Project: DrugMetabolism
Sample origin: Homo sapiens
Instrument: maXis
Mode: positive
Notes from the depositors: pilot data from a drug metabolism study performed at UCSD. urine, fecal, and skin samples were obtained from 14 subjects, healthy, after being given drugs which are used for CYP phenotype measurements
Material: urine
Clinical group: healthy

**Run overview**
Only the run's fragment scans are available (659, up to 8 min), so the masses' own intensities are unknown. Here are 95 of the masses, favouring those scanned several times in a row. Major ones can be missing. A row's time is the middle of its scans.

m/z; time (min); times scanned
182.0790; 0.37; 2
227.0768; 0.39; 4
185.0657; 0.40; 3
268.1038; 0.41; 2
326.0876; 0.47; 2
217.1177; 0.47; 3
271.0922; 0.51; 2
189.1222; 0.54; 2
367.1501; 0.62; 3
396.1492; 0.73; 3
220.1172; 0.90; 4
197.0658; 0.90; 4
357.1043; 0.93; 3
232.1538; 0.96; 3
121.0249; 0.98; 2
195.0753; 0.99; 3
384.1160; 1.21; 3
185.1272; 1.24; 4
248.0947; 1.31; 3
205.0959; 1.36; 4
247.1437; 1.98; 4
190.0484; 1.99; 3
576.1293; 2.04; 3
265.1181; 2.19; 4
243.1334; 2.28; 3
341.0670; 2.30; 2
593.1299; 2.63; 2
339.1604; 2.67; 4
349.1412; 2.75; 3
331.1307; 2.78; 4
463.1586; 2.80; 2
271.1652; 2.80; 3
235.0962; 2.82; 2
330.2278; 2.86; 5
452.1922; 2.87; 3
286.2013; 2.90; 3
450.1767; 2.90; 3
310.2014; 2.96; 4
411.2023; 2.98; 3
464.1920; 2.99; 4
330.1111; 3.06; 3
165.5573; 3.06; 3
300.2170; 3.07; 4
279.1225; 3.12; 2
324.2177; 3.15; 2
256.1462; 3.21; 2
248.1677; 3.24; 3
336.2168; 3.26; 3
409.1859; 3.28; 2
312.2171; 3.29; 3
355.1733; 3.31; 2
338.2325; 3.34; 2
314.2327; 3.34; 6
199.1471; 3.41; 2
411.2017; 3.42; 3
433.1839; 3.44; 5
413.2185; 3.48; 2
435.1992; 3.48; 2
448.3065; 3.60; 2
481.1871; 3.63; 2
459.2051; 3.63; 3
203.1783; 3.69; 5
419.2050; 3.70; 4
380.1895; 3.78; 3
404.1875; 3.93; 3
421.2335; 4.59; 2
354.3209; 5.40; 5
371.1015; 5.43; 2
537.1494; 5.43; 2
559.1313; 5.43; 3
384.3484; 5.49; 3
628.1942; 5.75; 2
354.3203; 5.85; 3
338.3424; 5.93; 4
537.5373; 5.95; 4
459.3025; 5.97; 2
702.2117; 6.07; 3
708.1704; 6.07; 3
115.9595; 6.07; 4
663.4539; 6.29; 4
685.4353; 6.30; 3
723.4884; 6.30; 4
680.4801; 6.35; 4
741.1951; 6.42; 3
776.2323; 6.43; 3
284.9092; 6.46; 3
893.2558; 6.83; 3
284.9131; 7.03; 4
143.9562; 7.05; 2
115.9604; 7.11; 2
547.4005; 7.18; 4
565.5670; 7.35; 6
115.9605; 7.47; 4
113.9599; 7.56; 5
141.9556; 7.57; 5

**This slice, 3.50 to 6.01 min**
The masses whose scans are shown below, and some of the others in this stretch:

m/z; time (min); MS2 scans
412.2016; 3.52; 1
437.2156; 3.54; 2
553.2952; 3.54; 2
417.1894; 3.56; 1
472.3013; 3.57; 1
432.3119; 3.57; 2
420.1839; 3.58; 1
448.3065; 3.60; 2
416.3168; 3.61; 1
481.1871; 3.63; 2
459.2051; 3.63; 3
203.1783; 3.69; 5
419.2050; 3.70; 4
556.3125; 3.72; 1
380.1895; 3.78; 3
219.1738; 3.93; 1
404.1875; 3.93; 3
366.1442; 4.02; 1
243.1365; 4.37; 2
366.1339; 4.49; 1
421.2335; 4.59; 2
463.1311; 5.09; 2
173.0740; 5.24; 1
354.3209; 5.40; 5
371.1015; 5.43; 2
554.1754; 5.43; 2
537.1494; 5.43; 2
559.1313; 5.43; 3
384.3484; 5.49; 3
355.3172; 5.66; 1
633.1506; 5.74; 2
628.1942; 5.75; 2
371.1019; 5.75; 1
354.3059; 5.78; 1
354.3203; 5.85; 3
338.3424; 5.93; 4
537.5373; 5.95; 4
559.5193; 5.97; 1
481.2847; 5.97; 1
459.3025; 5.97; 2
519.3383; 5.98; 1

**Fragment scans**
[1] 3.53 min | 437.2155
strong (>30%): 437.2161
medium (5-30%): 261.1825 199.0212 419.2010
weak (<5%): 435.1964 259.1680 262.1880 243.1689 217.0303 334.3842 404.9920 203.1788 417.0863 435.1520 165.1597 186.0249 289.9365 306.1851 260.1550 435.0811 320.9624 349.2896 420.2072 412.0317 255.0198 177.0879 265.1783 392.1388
Ion formula probably C21H34NaO8+. This ion alone may not settle the call.
Fragment ions: 437.2161 C21H34NaO8+ (precursor); 419.2010 C21H32NaO7+ loss of H2O; 261.1825 C15H26NaO2+ loss of C6H8O6; 243.1689 C15H24NaO+ loss of C6H10O7; 217.0303 C6H10NaO7+; 203.1788 C15H23+; 177.0879 C9H14NaO2+

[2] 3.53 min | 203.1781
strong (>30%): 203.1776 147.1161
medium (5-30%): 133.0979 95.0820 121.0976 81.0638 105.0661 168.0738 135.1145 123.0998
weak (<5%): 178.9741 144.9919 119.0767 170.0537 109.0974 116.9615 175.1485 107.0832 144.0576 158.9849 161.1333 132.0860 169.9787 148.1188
The ion is C15H23+.

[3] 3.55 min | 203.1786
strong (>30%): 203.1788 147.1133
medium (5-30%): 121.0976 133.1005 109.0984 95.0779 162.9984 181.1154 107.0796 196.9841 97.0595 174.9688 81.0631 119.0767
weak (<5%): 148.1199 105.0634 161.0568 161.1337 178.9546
Ion formula probably C15H23+.

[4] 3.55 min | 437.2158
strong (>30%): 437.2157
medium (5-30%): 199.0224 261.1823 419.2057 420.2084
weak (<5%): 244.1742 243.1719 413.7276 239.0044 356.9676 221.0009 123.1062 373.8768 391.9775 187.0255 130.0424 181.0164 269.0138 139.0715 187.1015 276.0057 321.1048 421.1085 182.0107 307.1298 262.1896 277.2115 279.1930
Ion formula probably C21H34NaO8+. This ion alone may not settle the call.
Fragment ions: 437.2157 C21H34NaO8+ (precursor); 419.2057 C21H32NaO7+ loss of H2O; 277.2115 C16H30NaO2+ loss of C5H4O6; 261.1823 C15H26NaO2+ loss of C6H8O6; 139.0715 C6H12NaO2+

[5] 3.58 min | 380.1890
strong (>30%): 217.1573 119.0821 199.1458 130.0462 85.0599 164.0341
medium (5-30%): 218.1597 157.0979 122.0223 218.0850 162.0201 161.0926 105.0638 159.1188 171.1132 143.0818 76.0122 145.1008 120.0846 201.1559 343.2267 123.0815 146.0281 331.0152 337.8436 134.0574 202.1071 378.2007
Small ions: 145.1008 C11H13+, 123.0815 C8H11O+, 105.0638 C3H9N2O2+. No confident formula. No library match.

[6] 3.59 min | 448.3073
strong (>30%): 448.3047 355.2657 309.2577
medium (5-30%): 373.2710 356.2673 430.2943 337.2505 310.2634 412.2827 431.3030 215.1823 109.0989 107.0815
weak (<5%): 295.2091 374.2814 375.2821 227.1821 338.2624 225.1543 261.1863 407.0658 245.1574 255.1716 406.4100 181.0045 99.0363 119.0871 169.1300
C26H42NO5+; most likely C26H41NO5 as [M+H]+. No structure assigned.
Fragment ions: 448.3047 C26H42NO5+ (precursor); 430.2943 C26H40NO4+ loss of H2O; 412.2827 C26H38NO3+ loss of 2 H2O; 373.2710 C24H37O3+ loss of C2H5NO2; 337.2505 C24H33O+; 309.2577 C23H33+ loss of C3H9NO5; 261.1863 C17H25O2+ loss of C9H17NO3; 255.1716 C18H23O+ loss of C8H19NO4
Structure candidates for C26H41NO5 [M+H]+, most likely first: CC(CCC(=O)NCC(=O)O)C1CCC2C3CCC4CC(O)CCC4(C)C3CC(=O)C12C (in silico), p=0.15; 7-oxo-glycolithocholate, CC(CCC(=O)NCC(=O)O)C1CCC2C3C(=O)CC4CC(O)CCC4(C)C3CCC12C, p=0.03; something else, p=0.82

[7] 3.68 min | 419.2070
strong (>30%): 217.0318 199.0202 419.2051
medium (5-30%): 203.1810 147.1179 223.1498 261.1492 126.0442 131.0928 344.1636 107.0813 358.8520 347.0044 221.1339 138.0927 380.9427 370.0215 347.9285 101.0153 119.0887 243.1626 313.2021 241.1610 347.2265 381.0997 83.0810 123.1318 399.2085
Ion formula probably C21H32NaO7+. This scan alone may not settle the call.
Fragment ions: 419.2051 C21H32NaO7+ (precursor); 313.2021 C17H29O5+ loss of C4H3NaO2; 261.1492 C16H21O3+ loss of C5H11NaO4; 199.0202 C6H8NaO6+; 147.1179 C11H15+

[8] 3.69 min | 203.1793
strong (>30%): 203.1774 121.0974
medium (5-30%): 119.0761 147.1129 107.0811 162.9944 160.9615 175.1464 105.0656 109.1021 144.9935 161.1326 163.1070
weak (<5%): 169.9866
Ion formula probably C15H23+.

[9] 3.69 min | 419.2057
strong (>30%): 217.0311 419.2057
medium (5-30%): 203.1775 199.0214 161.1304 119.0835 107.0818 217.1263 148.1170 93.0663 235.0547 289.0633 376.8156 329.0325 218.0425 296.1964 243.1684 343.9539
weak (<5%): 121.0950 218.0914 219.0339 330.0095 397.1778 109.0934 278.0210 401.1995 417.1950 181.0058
Ion formula probably C21H32NaO7+.
Fragment ions: 419.2057 C21H32NaO7+ (precursor); 243.1684 C15H24NaO+ loss of C6H8O6; 235.0547 C10H12NaO5+ loss of C11H20O2

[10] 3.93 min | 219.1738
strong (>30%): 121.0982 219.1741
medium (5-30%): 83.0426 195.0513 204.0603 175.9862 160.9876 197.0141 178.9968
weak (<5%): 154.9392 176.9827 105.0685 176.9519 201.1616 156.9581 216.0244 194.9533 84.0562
Ion formula probably C15H23O+. This ion alone may not settle the call. Much of the strong signal is not assigned to this ion.

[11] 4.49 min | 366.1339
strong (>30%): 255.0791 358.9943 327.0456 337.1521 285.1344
Ion formula probably C21H20NO5+.

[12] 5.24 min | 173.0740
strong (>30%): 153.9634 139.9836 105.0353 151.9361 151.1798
Likely inorganic or metal-containing ion. This scan alone may not settle the call.

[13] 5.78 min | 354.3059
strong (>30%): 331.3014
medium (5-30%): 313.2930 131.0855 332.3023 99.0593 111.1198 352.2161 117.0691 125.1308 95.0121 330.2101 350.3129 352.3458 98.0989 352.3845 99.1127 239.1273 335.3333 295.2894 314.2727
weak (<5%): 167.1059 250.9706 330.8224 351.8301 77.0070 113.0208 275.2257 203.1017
Small ions: 131.0855 C10H11+, 125.1308 C9H17+. No confident formula. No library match.

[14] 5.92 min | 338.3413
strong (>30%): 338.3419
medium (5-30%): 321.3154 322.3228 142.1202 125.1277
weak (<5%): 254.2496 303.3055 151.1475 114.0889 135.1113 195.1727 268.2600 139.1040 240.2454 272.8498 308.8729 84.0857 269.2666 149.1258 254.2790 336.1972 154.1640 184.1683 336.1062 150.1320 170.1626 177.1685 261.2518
Ion formula probably C22H44NO+.

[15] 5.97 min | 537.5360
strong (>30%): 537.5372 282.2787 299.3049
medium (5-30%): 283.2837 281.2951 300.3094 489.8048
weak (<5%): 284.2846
[M+H]+ of C34H68N2O2; a weak lead is N-[2-(hexadecanoylamino)ethyl]hexadecanamide, CCCCCCCCCCCCCCCC(=O)NCCNC(=O)CCCCCCCCCCCCCCC or something close to it.
Fragment ions: 537.5372 C34H69N2O2+ (precursor); 299.3049 C18H39N2O+; 282.2787 C18H36NO+; 281.2951 C18H37N2+

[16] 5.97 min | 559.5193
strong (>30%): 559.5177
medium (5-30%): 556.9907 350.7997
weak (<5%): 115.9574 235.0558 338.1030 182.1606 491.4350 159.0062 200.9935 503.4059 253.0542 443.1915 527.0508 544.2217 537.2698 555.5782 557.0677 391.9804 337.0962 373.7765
Comes out with scan 15, and the two masses fit one molecule, C34H68N2O2, as [M+H]+ there and [M+Na]+ here. That would make the ion C34H68N2NaO2+.

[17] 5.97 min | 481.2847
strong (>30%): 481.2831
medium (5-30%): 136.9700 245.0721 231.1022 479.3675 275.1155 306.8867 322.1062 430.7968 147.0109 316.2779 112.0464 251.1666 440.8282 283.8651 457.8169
Ion formula probably C30H38N2NaO2+. This ion alone may not settle the call.

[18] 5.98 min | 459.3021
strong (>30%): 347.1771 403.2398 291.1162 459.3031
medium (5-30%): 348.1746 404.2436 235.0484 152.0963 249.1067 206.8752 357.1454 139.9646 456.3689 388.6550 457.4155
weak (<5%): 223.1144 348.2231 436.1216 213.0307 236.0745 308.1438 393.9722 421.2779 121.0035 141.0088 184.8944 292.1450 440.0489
Tentatively bis(2,4-ditert-butylphenyl) hydrogen phosphite, CC(C)(C)c1ccc(OP(O)Oc2ccc(C(C)(C)C)cc2C(C)(C)C)c(C(C)(C)C)c1 (C28H43O3P, [M+H]+).
Fragment ions: 459.3031 C28H44O3P+ (precursor); 403.2398 C24H36O3P+ loss of C4H8; 347.1771 C20H28O3P+ loss of C8H16; 291.1162 C16H20O3P+ loss of C12H24; 235.0484 C12H12O3P+; 121.0035 C3H6O3P+
Structure candidates for C28H43O3P [M+H]+, most likely first: bis(2,4-ditert-butylphenyl) hydrogen phosphite, CC(C)(C)c1ccc(OP(O)Oc2ccc(C(C)(C)C)cc2C(C)(C)C)c(C(C)(C)C)c1, p=0.51; bis(2,6-ditert-butylphenyl) hydrogen phosphite, CC(C)(C)c1cccc(C(C)(C)C)c1OP(O)Oc1c(C(C)(C)C)cccc1C(C)(C)C, p=0.03; something else, p=0.46

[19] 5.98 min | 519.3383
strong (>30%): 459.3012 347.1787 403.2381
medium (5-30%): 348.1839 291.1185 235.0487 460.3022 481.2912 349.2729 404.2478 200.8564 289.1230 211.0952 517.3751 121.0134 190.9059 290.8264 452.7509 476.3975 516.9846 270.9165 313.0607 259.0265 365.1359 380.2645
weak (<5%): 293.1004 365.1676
Ion formula probably C30H49NO4P+. The selected precursor is its M+1 isotope peak.

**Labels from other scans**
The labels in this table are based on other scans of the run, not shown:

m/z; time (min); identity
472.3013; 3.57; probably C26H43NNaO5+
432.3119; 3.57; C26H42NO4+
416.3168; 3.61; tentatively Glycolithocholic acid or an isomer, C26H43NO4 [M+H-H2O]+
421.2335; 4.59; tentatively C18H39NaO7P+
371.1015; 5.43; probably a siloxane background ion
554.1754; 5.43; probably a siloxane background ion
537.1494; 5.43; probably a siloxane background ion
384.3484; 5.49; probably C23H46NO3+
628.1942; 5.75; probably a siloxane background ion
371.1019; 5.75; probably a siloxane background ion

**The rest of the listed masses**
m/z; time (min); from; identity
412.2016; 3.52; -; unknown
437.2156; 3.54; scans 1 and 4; tentatively C21H34NaO8+
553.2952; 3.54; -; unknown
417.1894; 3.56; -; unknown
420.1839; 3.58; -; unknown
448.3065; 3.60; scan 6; probably C26H41NO5 [M+H]+
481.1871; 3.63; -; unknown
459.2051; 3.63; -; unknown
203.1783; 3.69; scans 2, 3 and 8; probably C15H23+
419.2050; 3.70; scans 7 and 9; tentatively C21H32NaO7+
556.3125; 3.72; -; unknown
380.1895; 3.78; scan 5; unknown
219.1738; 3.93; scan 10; tentatively C15H23O+ (the spectrum may be mixed)
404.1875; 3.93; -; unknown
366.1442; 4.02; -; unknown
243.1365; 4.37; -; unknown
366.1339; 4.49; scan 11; tentatively C21H20NO5+
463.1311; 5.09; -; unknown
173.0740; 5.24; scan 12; probably an inorganic or metal-containing ion
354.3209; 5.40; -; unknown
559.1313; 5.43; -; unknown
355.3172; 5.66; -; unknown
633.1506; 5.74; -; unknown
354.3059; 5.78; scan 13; unknown
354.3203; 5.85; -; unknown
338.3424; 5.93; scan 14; tentatively C22H44NO+
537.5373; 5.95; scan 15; tentatively N-[2-(hexadecanoylamino)ethyl]hexadecanamide or an isomer, C34H68N2O2 [M+H]+, usually a lab contaminant
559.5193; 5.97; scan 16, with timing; probably [M+Na]+ of the molecule that gives 537.5373 (tentatively N-[2-(hexadecanoylamino)ethyl]hexadecanamide or an isomer), usually a lab contaminant
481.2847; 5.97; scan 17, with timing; tentatively C30H38N2NaO2+, though it may just be [M+Na]+ of the molecule that gives 459.3025 (C28H43O3P), usually a lab contaminant
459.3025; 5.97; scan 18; tentatively bis(2,4-ditert-butylphenyl) hydrogen phosphite, C28H43O3P [M+H]+, usually a lab contaminant
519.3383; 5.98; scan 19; perhaps an isotope peak of C30H49NO4P+

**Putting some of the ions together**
- At 5.95 min, 2 masses probably come from one molecule, tentatively N-[2-(hexadecanoylamino)ethyl]hexadecanamide or an isomer (C34H68N2O2), usually a lab contaminant: 537.5373 [M+H]+ and 559.5193 [M+Na]+.